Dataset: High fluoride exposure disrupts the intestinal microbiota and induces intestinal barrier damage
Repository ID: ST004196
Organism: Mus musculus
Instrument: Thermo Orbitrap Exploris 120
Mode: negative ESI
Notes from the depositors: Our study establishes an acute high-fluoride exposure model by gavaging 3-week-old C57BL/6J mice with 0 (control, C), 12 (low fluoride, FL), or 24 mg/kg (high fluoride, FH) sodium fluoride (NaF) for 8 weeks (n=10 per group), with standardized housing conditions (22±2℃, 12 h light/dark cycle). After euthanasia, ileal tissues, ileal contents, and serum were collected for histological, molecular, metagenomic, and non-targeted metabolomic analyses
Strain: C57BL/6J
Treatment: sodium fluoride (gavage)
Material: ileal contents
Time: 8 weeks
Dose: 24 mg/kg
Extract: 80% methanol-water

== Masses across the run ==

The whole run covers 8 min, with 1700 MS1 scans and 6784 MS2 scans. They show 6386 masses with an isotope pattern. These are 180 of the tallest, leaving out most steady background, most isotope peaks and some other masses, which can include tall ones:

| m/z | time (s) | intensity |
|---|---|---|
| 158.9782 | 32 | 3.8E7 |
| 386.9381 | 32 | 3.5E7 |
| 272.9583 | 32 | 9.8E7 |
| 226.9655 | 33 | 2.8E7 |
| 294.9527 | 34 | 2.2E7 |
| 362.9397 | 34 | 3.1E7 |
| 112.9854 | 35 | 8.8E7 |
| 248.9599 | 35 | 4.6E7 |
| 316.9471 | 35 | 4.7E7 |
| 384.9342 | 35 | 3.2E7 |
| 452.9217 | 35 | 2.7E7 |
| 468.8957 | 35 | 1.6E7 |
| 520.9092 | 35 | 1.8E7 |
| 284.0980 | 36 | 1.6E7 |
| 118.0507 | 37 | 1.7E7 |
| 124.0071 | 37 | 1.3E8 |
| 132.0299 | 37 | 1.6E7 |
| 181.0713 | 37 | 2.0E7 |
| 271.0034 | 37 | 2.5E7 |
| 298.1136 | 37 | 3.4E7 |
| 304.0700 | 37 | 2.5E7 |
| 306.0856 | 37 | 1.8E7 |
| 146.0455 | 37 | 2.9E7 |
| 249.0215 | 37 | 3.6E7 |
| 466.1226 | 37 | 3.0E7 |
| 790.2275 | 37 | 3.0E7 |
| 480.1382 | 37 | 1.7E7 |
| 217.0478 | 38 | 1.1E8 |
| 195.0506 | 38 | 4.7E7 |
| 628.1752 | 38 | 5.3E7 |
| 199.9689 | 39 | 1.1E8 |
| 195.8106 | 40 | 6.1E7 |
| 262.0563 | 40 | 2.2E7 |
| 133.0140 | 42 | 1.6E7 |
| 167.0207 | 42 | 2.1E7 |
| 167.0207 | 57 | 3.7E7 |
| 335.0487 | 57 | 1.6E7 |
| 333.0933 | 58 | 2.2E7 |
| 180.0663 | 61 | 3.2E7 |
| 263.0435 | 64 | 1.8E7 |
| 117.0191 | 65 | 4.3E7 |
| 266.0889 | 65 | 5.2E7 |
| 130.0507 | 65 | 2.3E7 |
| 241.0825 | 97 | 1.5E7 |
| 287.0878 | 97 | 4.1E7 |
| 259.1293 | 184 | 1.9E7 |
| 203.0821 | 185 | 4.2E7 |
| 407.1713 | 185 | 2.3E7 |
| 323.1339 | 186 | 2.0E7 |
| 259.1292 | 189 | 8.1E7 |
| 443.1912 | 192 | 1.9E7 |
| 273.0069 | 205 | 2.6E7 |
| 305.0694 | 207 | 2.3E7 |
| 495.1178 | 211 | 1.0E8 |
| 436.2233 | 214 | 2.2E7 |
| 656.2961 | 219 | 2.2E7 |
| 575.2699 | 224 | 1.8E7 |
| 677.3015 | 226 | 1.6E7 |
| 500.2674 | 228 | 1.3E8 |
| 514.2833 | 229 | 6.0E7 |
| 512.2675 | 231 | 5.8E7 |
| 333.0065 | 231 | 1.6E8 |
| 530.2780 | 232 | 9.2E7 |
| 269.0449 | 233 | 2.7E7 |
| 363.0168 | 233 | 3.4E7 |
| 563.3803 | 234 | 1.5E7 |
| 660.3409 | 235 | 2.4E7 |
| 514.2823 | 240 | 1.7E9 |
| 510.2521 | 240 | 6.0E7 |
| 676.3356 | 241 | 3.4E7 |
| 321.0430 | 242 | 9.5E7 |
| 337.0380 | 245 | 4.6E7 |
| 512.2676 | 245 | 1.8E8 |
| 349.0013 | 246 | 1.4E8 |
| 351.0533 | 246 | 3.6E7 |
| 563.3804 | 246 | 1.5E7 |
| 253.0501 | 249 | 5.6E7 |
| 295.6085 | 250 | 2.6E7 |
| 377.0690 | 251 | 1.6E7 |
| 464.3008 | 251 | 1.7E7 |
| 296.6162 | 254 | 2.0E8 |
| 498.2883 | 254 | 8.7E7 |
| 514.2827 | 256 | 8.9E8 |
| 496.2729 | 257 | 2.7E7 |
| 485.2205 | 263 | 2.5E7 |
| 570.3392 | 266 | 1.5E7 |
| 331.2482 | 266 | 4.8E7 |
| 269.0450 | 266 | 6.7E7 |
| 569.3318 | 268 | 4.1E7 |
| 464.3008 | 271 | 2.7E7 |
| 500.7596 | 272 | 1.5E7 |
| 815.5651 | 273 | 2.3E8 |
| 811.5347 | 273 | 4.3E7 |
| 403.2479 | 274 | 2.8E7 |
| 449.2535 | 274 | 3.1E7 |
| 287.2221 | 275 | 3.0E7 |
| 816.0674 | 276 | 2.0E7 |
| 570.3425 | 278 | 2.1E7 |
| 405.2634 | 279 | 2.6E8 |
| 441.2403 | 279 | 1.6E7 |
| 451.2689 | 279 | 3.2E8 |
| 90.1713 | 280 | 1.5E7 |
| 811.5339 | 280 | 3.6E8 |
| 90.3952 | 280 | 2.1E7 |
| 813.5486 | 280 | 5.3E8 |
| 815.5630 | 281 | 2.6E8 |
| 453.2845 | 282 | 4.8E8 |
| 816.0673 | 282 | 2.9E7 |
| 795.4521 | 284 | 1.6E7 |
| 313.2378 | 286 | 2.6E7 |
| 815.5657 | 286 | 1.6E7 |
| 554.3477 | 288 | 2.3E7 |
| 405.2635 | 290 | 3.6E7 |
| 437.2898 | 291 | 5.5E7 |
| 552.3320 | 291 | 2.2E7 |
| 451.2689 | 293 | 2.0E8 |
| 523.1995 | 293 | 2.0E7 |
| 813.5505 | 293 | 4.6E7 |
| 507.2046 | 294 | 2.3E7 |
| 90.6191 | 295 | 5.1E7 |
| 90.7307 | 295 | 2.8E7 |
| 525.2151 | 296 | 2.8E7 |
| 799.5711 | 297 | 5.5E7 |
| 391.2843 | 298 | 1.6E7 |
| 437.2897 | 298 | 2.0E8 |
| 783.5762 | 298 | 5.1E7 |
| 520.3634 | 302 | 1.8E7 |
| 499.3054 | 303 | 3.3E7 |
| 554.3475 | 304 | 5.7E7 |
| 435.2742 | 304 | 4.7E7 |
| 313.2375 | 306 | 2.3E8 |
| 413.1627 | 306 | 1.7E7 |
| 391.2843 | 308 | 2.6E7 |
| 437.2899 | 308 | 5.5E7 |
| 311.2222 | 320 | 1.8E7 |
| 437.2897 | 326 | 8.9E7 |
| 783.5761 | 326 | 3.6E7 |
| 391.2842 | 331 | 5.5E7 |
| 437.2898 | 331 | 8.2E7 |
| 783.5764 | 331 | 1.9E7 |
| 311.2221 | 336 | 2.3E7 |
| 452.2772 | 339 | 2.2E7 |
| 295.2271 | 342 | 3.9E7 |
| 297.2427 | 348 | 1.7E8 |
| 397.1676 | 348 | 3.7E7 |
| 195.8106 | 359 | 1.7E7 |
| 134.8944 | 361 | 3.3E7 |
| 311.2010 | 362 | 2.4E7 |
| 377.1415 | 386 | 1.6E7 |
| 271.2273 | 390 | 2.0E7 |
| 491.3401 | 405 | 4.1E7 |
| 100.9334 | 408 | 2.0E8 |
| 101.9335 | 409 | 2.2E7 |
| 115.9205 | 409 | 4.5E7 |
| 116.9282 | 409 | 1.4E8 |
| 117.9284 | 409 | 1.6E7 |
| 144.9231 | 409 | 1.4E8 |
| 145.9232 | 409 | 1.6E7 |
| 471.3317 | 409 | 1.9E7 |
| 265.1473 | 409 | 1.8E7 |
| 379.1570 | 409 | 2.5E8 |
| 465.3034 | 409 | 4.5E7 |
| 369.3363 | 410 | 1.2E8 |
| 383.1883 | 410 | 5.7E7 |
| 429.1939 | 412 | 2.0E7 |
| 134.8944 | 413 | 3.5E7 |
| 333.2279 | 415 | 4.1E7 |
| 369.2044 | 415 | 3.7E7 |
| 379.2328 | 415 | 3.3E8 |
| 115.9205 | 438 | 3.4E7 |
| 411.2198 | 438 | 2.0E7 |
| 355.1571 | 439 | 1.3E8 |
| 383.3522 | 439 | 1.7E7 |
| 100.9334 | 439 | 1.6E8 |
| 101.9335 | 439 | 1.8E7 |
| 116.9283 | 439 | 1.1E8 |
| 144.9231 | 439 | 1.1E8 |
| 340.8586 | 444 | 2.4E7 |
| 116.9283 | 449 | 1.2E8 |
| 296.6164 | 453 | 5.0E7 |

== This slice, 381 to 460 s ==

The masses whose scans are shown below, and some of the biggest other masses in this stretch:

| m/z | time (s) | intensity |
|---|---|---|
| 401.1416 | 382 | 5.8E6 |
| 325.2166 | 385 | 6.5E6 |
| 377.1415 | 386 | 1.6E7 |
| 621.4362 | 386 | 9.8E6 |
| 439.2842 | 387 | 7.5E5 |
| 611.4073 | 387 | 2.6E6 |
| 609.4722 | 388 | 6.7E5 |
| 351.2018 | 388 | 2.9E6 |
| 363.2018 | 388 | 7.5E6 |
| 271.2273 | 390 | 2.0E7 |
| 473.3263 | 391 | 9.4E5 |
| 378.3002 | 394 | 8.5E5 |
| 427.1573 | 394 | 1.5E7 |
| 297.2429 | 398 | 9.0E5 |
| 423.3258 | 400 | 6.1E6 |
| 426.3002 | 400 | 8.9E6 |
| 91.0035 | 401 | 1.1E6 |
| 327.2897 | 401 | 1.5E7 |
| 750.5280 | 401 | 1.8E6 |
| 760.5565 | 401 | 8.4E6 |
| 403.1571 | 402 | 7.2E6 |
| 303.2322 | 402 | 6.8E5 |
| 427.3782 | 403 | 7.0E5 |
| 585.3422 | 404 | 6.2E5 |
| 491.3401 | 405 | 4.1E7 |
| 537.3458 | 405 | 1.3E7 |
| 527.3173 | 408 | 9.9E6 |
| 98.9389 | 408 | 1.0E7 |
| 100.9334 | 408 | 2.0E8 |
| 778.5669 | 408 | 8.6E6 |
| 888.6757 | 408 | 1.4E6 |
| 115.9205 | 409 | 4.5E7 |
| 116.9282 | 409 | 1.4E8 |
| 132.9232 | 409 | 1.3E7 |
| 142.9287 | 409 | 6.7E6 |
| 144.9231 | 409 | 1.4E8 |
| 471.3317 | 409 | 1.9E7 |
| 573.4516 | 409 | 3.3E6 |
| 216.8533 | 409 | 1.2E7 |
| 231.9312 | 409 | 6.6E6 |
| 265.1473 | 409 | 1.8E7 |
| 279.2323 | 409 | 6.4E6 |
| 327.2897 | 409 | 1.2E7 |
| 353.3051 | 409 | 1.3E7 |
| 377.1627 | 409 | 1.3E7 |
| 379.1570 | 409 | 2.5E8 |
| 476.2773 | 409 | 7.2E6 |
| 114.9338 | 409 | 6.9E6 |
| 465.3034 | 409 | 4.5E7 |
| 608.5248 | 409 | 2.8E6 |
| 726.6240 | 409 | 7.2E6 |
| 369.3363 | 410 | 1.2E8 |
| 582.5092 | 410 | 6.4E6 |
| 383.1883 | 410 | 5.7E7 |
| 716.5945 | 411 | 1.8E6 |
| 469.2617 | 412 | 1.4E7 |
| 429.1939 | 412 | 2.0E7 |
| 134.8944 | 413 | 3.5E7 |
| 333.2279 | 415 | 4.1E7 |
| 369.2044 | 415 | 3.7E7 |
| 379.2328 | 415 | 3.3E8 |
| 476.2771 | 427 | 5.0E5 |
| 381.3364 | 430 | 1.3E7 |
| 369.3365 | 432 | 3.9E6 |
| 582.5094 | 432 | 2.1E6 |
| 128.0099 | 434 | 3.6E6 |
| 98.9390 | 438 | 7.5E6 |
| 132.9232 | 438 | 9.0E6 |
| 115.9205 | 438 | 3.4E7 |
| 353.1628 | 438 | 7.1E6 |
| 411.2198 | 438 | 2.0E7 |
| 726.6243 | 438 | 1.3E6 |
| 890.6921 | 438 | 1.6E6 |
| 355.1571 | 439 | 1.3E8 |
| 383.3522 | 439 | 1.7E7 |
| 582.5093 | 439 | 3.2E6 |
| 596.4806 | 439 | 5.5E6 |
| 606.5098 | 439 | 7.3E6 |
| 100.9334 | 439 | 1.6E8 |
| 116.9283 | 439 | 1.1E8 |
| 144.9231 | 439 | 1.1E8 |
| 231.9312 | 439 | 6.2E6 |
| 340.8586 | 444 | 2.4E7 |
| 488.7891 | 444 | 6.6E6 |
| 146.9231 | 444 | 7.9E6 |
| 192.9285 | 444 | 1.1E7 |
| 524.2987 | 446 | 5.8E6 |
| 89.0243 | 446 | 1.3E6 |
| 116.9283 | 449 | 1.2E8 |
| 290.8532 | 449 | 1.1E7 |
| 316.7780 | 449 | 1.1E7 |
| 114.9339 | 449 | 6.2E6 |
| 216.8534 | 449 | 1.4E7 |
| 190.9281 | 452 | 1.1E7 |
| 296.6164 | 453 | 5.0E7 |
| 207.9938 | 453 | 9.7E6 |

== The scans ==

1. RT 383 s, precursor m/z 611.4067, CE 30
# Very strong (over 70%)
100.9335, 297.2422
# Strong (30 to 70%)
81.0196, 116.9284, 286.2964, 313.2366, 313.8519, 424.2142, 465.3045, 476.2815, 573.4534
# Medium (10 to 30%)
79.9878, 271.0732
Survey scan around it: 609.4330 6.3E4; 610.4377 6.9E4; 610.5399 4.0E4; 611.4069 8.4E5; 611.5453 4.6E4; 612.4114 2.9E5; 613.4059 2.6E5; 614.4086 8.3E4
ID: Tentative composition C34H57O9-. What was isolated is the M+2 isotope of that ion.

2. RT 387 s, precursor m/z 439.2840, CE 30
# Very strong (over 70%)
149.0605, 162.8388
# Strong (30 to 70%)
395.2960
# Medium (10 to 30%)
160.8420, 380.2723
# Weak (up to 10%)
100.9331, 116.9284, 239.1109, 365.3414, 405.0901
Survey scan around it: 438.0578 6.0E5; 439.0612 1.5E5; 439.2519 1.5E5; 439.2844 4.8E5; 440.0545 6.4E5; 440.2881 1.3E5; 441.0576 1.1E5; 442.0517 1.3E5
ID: C28H39O4-; most likely C28H40O4 as [M-H]-. No structure assigned. The spectrum may be mixed.

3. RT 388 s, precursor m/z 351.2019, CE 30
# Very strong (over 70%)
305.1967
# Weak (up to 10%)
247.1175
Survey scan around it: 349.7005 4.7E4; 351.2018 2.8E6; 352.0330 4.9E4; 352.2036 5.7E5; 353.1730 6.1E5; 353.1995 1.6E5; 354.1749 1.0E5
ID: Composition C16H31O8-; not identified further. Confidence 0.99.
Peak assignments:
  305.1967 C15H29O6-
  247.1175 C11H19O6-

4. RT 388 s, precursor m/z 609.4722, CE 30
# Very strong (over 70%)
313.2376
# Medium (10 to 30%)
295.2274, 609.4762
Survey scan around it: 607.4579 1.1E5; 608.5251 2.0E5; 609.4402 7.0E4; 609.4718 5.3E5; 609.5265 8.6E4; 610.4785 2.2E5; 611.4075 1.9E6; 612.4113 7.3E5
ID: Composition C36H65O7-; not identified further. Confidence 0.94.
Peak assignments:
  609.4762 C36H65O7- (precursor)
  313.2376 C18H33O4-
  295.2274 C18H31O3-

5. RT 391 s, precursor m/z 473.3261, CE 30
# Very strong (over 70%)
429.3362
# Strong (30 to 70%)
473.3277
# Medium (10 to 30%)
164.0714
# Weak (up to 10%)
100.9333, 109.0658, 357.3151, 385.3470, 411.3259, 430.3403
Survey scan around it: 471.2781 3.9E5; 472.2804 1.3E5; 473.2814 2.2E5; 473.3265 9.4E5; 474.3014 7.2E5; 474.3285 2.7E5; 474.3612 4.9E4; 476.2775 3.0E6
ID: Tentative composition C29H45O5-. Confidence 0.57.
Peak assignments:
  473.3277 C29H45O5- (precursor)
  429.3362 C28H45O3-
  411.3259 C28H43O2-
  385.3470 C27H45O-
  357.3151 C25H41O-

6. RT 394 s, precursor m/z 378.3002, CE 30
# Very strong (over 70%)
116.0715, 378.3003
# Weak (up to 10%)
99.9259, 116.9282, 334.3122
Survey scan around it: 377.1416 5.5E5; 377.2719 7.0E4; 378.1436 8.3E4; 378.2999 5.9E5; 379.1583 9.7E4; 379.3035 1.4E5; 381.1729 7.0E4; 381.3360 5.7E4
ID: C23H40NO3-; most likely C23H41NO3 as [M-H]-. No structure assigned. Confidence 0.99.
Peak assignments:
  378.3003 C23H40NO3- (precursor)
  116.0715 C5H10NO2-

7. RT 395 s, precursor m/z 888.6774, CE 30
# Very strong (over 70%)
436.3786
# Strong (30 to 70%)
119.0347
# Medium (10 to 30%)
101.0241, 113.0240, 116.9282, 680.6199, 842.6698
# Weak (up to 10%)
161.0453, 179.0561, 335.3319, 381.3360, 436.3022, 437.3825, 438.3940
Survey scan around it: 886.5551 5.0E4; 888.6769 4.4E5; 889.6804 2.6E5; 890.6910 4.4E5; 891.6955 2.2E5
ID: Composition C49H94NO12-; not identified further. Confidence 0.99.
Peak assignments:
  842.6698 C48H92NO10-
  680.6199 C42H82NO5-
  438.3940 C27H52NO3-
  436.3786 C27H50NO3-
  381.3360 C24H45O3-
  335.3319 C23H43O-
  179.0561 C6H11O6-
  161.0453 C6H9O5-
  119.0347 C4H7O4-
  113.0240 C5H5O3-
  101.0241 C4H5O3-

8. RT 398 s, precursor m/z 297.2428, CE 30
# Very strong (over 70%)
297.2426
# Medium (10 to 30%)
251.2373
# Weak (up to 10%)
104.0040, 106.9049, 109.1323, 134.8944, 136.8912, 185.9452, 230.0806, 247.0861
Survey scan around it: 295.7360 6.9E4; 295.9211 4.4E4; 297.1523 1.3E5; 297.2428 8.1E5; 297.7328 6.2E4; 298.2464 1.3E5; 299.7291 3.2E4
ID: Composition C18H33O3-; not identified further. Confidence 1.00.
Peak assignments:
  297.2426 C18H33O3- (precursor)
  251.2373 C17H31O-

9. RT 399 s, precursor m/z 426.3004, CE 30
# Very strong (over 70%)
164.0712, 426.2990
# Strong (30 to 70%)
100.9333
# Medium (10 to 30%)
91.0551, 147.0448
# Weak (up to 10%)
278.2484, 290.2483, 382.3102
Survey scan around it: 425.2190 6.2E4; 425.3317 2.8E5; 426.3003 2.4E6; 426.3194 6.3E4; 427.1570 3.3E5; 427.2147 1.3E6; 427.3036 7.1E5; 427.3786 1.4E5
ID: Composition C27H40NO3-; not identified further. Confidence 1.00.
Peak assignments:
  426.2990 C27H40NO3- (precursor)
  382.3102 C26H40NO-
  290.2483 C19H32NO-
  278.2484 C18H32NO-
  164.0712 C9H10NO2-
  147.0448 C9H7O2-
  91.0551 C7H7-

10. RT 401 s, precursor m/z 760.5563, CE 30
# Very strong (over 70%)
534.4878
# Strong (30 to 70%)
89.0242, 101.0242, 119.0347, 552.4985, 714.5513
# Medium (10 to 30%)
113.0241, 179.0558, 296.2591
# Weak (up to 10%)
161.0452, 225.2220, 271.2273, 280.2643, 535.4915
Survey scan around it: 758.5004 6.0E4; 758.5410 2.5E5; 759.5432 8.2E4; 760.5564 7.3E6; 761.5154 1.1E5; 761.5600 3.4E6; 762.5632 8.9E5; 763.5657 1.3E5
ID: Composition C41H78NO11-; not identified further. Confidence 0.99.
Peak assignments:
  714.5513 C40H76NO9-
  552.4985 C34H66NO4-
  534.4878 C34H64NO3-
  296.2591 C18H34NO2-
  280.2643 C18H34NO-
  271.2273 C16H31O3-
  225.2220 C15H29O-
  179.0558 C6H11O6-
  161.0452 C6H9O5-
  119.0347 C4H7O4-
  113.0241 C5H5O3-
  101.0242 C4H5O3-
  89.0242 C3H5O3-

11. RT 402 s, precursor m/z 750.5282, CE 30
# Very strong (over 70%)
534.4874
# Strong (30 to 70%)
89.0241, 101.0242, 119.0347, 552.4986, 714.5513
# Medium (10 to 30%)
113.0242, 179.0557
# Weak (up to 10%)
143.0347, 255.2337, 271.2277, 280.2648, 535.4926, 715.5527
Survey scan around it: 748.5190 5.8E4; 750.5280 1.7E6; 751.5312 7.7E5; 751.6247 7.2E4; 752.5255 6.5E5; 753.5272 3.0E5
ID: Tentative composition C40H77ClNO9-. This ion alone may not settle the call. Confidence 0.51.
Peak assignments:
  714.5513 C40H76NO9-
  552.4986 C34H66NO4-
  534.4874 C34H64NO3-
  280.2648 C18H34NO-
  271.2277 C16H31O3-
  179.0557 C6H11O6-
  143.0347 C6H7O4-
  119.0347 C4H7O4-
  113.0242 C5H5O3-
  101.0242 C4H5O3-
  89.0241 C3H5O3-

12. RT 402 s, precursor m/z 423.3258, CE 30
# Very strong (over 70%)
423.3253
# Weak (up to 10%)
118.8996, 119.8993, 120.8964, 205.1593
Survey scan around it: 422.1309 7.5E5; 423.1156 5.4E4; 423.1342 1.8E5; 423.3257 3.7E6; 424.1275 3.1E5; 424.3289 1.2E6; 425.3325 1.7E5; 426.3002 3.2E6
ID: C29H43O2-; most likely C29H44O2 as [M-H]-. No structure assigned. Confidence 0.97.
Chance of each structure for C29H44O2 [M-H]-:
  0.25 CC(C)(C)c1cc(Cc2cc(C(C)(C)C)cc(C(C)(C)C)c2O)c(O)c(C(C)(C)C)c1
  0.07 CC(C)(C)CC(C)(C)c1ccc(O)c(Cc2cc(C(C)(C)CC(C)(C)C)ccc2O)c1
  0.06 Antioxidant 702, CC(C)(C)c1cc(Cc2cc(C(C)(C)C)c(O)c(C(C)(C)C)c2)cc(C(C)(C)C)c1O
  0.06 CC(C)(C)c1cc(O)c(Cc2c(O)cc(C(C)(C)C)cc2C(C)(C)C)c(C(C)(C)C)c1
  0.56 not listed
Peak assignments:
  423.3253 C29H43O2- (precursor)
  205.1593 C14H21O-

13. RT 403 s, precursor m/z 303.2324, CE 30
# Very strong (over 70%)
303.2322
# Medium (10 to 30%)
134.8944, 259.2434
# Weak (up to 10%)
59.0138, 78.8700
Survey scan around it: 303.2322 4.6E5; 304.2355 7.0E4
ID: C20H31O2-; most likely C20H32O2 as [M-H]-. No structure assigned. Confidence 0.91.
Peak assignments:
  303.2322 C20H31O2- (precursor)
  259.2434 C19H31-
  59.0138 C2H3O2-

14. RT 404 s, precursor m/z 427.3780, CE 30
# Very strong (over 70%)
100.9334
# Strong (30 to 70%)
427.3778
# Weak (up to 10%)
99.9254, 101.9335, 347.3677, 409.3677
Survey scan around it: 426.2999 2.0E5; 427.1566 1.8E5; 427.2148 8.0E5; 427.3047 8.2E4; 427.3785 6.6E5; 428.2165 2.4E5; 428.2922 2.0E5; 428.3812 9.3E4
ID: C26H51O4-; most likely C26H52O4 as [M-H]-. No structure assigned. Some main peaks are unassigned, so the spectrum may be mixed. The spectrum may be mixed.

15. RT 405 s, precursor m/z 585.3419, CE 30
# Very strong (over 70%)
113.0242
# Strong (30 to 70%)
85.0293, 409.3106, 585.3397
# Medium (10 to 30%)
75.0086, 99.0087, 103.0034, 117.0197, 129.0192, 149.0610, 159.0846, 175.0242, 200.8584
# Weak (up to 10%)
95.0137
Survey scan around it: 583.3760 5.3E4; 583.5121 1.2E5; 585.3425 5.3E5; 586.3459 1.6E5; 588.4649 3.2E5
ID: Composition C34H49O8-; not identified further. Confidence 0.98.
Peak assignments:
  585.3397 C34H49O8- (precursor)
  409.3106 C28H41O2-
  175.0242 C6H7O6-
  149.0610 C9H9O2-
  129.0192 C5H5O4-
  117.0197 C4H5O4-
  113.0242 C5H5O3-
  103.0034 C3H3O4-
  99.0087 C4H3O3-
  95.0137 C5H3O2-
  85.0293 C4H5O2-
  75.0086 C2H3O3-

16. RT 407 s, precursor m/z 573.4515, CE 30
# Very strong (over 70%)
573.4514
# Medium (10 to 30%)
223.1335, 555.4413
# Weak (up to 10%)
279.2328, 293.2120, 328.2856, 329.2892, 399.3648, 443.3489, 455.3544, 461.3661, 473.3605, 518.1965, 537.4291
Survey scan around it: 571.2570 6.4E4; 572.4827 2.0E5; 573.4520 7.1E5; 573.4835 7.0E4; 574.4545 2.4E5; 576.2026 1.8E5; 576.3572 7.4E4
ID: Composition C36H61O5-; not identified further. Confidence 0.99.
Peak assignments:
  573.4514 C36H61O5- (precursor)
  555.4413 C36H59O4-
  537.4291 C36H57O3-
  293.2120 C18H29O3-
  279.2328 C18H31O2-
  223.1335 C13H19O3-

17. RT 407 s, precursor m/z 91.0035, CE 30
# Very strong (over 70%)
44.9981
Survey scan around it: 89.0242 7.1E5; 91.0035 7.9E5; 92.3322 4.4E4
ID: Composition C2H3O4-; not identified further. Confidence 0.94.
Peak assignments:
  44.9981 CHO2-

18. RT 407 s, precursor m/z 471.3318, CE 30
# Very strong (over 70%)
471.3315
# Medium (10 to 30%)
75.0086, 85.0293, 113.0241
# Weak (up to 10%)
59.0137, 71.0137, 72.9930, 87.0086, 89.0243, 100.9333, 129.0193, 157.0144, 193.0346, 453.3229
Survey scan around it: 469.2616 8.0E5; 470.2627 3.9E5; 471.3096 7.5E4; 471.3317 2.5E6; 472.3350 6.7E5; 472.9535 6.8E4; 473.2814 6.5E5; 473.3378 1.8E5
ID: Tentative composition C26H47O7-. Confidence 0.90.
Peak assignments:
  471.3315 C26H47O7- (precursor)
  193.0346 C6H9O7-
  157.0144 C6H5O5-
  129.0193 C5H5O4-
  113.0241 C5H5O3-
  89.0243 C3H5O3-
  87.0086 C3H3O3-
  85.0293 C4H5O2-
  75.0086 C2H3O3-
  72.9930 C2HO3-
  71.0137 C3H3O2-
  59.0137 C2H3O2-

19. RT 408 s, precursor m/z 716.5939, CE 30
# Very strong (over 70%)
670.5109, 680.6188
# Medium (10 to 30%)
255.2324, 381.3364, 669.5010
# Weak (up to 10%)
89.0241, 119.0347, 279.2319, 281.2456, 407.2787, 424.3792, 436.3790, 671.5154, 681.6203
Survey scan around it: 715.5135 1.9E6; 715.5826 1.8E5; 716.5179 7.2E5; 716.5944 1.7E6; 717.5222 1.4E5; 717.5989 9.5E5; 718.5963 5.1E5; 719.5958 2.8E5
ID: Tentative composition C42H83ClNO5-. A better scan would help confirm this. Confidence 0.89.
Peak assignments:
  680.6188 C42H82NO5-
  424.3792 C26H50NO3-
  381.3364 C24H45O3-
  279.2319 C18H31O2-
  255.2324 C16H31O2-
  119.0347 C4H7O4-
  89.0241 C3H5O3-

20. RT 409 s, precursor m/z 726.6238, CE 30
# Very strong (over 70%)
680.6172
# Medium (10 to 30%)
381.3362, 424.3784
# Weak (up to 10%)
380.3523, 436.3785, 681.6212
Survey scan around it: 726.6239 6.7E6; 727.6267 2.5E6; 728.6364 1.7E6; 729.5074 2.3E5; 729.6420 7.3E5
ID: Composition C43H84NO7-; not identified further. Confidence 1.00. Likely class: Sphingolipids.
Peak assignments:
  680.6172 C42H82NO5-
  436.3785 C27H50NO3-
  424.3784 C26H50NO3-
  381.3362 C24H45O3-

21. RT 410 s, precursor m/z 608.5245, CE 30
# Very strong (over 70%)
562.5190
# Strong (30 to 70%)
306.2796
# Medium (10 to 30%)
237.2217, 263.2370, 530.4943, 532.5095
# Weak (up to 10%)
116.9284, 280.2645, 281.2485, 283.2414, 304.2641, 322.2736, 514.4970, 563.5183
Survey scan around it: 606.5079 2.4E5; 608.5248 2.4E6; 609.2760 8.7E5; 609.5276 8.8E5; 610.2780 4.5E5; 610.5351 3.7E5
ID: Composition C37H70NO5-; not identified further. Confidence 1.00. Likely class: Sphingolipids.
Peak assignments:
  562.5190 C36H68NO3-
  532.5095 C35H66NO2-
  530.4943 C35H64NO2-
  514.4970 C35H64NO-
  322.2736 C20H36NO2-
  306.2796 C20H36NO-
  304.2641 C20H34NO-
  281.2485 C18H33O2-
  280.2645 C18H34NO-
  263.2370 C18H31O-
  237.2217 C16H29O-

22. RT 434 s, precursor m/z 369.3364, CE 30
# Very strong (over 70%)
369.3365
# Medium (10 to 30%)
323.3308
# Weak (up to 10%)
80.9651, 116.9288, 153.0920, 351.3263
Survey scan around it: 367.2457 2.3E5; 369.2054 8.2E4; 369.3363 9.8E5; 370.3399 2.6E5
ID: Composition C23H45O3-; not identified further. Confidence 0.99. Likely class: Fatty Acyls.
Peak assignments:
  369.3365 C23H45O3- (precursor)
  351.3263 C23H43O2-
  323.3308 C22H43O-
  153.0920 C9H13O2-

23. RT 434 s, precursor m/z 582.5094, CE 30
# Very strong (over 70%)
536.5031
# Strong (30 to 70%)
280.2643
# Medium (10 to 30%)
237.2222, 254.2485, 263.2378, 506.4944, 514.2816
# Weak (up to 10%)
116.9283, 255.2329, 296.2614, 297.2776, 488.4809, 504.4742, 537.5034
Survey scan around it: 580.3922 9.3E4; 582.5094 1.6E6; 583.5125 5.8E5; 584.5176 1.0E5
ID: Composition C35H68NO5-; not identified further. Confidence 1.00.
Peak assignments:
  536.5031 C34H66NO3-
  506.4944 C33H64NO2-
  280.2643 C18H34NO-
  263.2378 C18H31O-
  255.2329 C16H31O2-
  254.2485 C16H32NO-
  237.2222 C16H29O-

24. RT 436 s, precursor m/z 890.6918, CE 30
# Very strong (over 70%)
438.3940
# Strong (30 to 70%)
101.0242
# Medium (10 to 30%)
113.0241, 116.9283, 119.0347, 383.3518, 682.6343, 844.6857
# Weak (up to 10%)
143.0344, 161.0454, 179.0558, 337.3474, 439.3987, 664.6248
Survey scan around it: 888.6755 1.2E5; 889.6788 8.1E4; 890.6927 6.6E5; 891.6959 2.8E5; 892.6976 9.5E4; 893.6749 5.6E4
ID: Composition C49H96NO12-; not identified further. Confidence 0.99.
Peak assignments:
  844.6857 C48H94NO10-
  682.6343 C42H84NO5-
  438.3940 C27H52NO3-
  383.3518 C24H47O3-
  179.0558 C6H11O6-
  161.0454 C6H9O5-
  143.0344 C6H7O4-
  119.0347 C4H7O4-
  113.0241 C5H5O3-
  101.0242 C4H5O3-

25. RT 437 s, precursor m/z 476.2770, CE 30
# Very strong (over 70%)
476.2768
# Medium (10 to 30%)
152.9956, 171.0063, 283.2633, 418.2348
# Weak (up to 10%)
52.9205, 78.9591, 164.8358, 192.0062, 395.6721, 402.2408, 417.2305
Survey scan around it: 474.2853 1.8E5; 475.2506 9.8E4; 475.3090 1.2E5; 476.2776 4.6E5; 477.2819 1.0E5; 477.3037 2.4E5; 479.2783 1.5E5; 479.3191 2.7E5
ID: Composition C23H43NO7P-; not identified further. Confidence 0.91.
Peak assignments:
  476.2768 C23H43NO7P- (precursor)
  418.2348 C20H37NO6P-
  402.2408 C20H37NO5P-
  283.2633 C18H35O2-
  192.0062 C5H7NO5P-
  171.0063 C3H8O6P-
  152.9956 C3H6O5P-
  78.9591 O3P-

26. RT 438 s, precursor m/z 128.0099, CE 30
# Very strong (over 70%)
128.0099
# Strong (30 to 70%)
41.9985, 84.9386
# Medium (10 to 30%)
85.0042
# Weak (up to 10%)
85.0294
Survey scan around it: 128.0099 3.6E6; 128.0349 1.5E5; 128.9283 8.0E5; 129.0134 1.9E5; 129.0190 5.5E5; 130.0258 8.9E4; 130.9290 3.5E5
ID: Composition C3H2N3O3-; not identified further. Confidence 1.00.
Peak assignments:
  128.0099 C3H2N3O3- (precursor)
  85.0042 C2HN2O2-
  41.9985 CNO-

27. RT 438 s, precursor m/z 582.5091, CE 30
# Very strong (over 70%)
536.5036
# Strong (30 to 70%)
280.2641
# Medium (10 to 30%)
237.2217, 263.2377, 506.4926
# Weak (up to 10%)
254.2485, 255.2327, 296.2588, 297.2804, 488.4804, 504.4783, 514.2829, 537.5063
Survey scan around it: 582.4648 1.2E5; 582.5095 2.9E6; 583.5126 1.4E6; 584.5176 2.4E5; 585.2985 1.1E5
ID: Composition C35H68NO5-; not identified further. Confidence 1.00.
Peak assignments:
  536.5036 C34H66NO3-
  506.4926 C33H64NO2-
  504.4783 C33H62NO2-
  296.2588 C18H34NO2-
  280.2641 C18H34NO-
  263.2377 C18H31O-
  255.2327 C16H31O2-
  254.2485 C16H32NO-
  237.2217 C16H29O-

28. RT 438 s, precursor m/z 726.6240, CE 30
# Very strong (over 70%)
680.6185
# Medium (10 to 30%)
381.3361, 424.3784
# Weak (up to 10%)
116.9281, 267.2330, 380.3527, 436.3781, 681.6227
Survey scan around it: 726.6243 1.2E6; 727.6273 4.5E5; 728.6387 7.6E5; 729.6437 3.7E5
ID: Composition C43H84NO7-; not identified further. Confidence 1.00.
Peak assignments:
  680.6185 C42H82NO5-
  436.3781 C27H50NO3-
  424.3784 C26H50NO3-
  381.3361 C24H45O3-

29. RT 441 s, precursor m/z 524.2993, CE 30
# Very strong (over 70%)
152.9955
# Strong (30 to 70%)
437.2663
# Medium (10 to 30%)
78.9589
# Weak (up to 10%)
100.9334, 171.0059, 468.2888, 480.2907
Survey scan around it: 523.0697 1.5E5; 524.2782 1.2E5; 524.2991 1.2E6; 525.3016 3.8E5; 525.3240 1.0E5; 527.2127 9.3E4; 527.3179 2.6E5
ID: LPS 18:0, C24H48NO9P, [M-H]- (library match).
Peak assignments:
  437.2663 C21H42O7P-
  171.0059 C3H8O6P-
  152.9955 C3H6O5P-
  78.9589 O3P-

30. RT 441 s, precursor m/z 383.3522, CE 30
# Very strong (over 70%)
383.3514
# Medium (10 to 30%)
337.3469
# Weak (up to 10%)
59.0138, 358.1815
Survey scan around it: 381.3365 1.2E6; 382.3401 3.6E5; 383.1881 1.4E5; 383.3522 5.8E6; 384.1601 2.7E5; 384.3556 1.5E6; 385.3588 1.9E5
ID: Composition C24H47O3-; not identified further. Confidence 0.99. Likely class: Fatty Acyls.
Peak assignments:
  383.3514 C24H47O3- (precursor)
  337.3469 C23H45O-
  59.0138 C2H3O2-

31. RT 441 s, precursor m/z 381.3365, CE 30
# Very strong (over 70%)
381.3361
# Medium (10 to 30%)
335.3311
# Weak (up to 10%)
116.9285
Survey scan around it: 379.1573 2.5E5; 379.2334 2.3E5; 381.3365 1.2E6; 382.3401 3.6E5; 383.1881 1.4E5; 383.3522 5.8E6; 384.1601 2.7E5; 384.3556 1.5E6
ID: Composition C24H45O3-; not identified further. Confidence 0.99. Likely class: Fatty Acyls.
Peak assignments:
  381.3361 C24H45O3- (precursor)
  335.3311 C23H43O-

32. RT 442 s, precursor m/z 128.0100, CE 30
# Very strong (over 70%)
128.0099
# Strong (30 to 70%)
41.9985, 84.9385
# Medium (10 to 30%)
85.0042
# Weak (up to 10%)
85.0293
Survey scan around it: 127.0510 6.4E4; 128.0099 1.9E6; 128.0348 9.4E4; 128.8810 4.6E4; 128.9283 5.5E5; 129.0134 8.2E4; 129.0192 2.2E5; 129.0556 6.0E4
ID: Composition C3H2N3O3-; not identified further. Confidence 1.00.
Peak assignments:
  128.0099 C3H2N3O3- (precursor)
  85.0042 C2HN2O2-
  41.9985 CNO-

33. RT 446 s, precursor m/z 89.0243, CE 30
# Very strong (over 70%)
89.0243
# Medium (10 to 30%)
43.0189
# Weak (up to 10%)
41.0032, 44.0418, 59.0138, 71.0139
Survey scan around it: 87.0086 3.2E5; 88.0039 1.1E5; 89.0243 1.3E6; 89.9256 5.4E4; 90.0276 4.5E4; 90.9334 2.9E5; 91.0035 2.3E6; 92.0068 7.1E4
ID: Composition C3H5O3-; not identified further. Confidence 1.00.
Peak assignments:
  89.0243 C3H5O3- (precursor)
  71.0139 C3H3O2-
  59.0138 C2H3O2-
  43.0189 C2H3O-
  41.0032 C2HO-

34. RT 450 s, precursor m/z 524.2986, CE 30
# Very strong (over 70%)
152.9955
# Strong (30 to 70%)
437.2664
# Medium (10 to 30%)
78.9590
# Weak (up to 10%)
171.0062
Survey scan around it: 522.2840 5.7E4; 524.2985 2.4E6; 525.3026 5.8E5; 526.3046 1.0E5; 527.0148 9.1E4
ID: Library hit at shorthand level: LPS 18:0 | C24H48NO9P | [M-H]-. The spectrum gives chain length, not branching or attachment site.
Peak assignments:
  437.2664 C21H42O7P-
  171.0062 C3H8O6P-
  152.9955 C3H6O5P-
  78.9590 O3P-

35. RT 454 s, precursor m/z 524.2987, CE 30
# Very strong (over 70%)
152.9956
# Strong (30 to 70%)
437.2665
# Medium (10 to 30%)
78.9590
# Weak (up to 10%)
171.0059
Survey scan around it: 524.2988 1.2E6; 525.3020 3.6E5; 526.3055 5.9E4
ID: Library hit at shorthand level: LPS 18:0 | C24H48NO9P | [M-H]-.
Peak assignments:
  437.2665 C21H42O7P-
  171.0059 C3H8O6P-
  152.9956 C3H6O5P-
  78.9590 O3P-

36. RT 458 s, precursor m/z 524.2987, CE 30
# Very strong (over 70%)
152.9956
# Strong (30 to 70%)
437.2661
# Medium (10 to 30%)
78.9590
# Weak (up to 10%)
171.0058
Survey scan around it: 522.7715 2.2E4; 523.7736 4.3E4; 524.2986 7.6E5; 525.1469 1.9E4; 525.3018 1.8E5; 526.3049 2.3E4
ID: C24H48NO9P, seen as [M-H]-: LPS 18:0. Branching and the place of the chain on the backbone are not determined.
Peak assignments:
  437.2661 C21H42O7P-
  171.0058 C3H8O6P-
  152.9956 C3H6O5P-
  78.9590 O3P-

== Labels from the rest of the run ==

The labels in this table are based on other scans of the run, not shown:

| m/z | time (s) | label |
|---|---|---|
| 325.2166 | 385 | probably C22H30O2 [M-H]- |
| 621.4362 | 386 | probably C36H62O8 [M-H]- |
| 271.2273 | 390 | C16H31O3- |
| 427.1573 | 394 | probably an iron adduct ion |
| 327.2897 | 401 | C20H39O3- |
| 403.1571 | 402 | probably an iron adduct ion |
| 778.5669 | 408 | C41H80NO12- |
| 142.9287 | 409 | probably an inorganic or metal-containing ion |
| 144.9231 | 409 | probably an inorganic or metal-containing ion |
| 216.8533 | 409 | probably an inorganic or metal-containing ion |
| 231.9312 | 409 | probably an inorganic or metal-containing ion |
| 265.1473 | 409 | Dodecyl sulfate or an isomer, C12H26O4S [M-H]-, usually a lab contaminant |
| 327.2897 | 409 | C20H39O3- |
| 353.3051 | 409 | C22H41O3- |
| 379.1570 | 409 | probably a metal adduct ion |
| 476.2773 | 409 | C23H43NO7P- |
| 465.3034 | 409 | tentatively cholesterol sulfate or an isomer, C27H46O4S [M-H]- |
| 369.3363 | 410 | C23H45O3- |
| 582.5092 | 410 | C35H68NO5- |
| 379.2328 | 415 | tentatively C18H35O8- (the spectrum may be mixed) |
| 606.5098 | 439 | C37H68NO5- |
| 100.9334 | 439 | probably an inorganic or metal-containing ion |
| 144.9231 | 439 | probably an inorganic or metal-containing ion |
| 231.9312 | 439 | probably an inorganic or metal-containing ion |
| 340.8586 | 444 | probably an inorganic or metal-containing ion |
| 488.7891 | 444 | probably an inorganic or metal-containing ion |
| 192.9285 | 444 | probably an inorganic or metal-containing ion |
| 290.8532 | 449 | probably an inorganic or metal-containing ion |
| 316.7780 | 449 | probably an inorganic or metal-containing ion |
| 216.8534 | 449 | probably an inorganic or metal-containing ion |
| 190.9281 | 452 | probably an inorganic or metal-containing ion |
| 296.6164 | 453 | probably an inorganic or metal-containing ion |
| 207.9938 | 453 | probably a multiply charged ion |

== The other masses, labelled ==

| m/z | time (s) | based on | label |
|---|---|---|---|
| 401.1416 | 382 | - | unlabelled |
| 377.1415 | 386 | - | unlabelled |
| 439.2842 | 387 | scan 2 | probably C28H40O4 [M-H]- (the spectrum may be mixed) |
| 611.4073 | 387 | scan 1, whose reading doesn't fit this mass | unlabelled |
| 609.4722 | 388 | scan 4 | C36H65O7- |
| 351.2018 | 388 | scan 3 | C16H31O8- |
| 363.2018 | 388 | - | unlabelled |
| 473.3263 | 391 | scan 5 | tentatively C29H45O5- |
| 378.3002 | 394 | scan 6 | probably C23H41NO3 [M-H]- |
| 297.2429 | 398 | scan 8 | C18H33O3- |
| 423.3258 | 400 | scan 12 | probably C29H44O2 [M-H]- |
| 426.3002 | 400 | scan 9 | C27H40NO3- |
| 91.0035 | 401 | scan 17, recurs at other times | C2H3O4- (perhaps background, or a peak's tail) |
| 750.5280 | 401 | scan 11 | tentatively C40H77ClNO9- |
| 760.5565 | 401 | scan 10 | C41H78NO11- |
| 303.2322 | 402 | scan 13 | probably C20H32O2 [M-H]- |
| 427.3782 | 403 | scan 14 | probably C26H52O4 [M-H]- (the spectrum may be mixed) |
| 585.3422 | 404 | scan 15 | C34H49O8- |
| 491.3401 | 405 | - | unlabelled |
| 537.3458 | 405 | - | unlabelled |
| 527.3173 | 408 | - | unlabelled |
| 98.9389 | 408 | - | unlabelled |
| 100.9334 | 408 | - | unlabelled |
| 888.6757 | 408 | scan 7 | C49H94NO12- |
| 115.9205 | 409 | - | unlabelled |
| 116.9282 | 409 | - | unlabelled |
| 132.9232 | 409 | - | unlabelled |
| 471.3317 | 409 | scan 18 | tentatively C26H47O7- |
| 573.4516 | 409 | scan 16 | C36H61O5- |
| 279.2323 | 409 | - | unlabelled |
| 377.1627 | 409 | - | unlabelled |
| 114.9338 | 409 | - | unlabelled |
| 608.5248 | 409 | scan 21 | C37H70NO5- |
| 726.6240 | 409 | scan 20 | C43H84NO7- |
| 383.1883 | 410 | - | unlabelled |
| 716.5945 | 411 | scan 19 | tentatively C42H83ClNO5- |
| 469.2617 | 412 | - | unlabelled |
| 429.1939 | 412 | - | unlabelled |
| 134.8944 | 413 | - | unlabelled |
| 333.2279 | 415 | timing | probably [M-H]- of the molecule that gives 379.2328 (tentatively C17H34O6) |
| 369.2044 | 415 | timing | probably [M+Cl]- of the molecule that gives 379.2328 (tentatively C17H34O6) |
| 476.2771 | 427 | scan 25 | C23H43NO7P- |
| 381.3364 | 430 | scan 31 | C24H45O3- |
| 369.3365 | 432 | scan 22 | C23H45O3- |
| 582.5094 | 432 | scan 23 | C35H68NO5- |
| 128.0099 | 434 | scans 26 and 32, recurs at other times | C3H2N3O3- (perhaps background, or a peak's tail) |
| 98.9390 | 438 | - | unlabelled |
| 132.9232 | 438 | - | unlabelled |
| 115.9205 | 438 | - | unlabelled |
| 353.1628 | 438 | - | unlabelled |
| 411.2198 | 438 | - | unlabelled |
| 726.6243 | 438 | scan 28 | C43H84NO7- |
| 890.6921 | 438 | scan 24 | C49H96NO12- |
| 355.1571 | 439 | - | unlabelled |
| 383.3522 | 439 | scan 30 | C24H47O3- |
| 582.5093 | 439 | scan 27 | C35H68NO5- |
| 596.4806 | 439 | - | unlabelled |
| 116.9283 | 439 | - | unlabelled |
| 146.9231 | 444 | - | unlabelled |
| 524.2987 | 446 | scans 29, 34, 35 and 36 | putatively LPS 18:0, C24H48NO9P [M-H]- |
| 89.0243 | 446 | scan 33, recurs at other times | C3H5O3- (perhaps background, or a peak's tail) |
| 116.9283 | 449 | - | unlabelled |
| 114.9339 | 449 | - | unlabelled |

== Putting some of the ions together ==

- At 415 s, 3 masses probably come from one molecule, C17H34O6: 379.2328 [M+HCOO]-, 333.2279 [M-H]- and 369.2044 [M+Cl]-.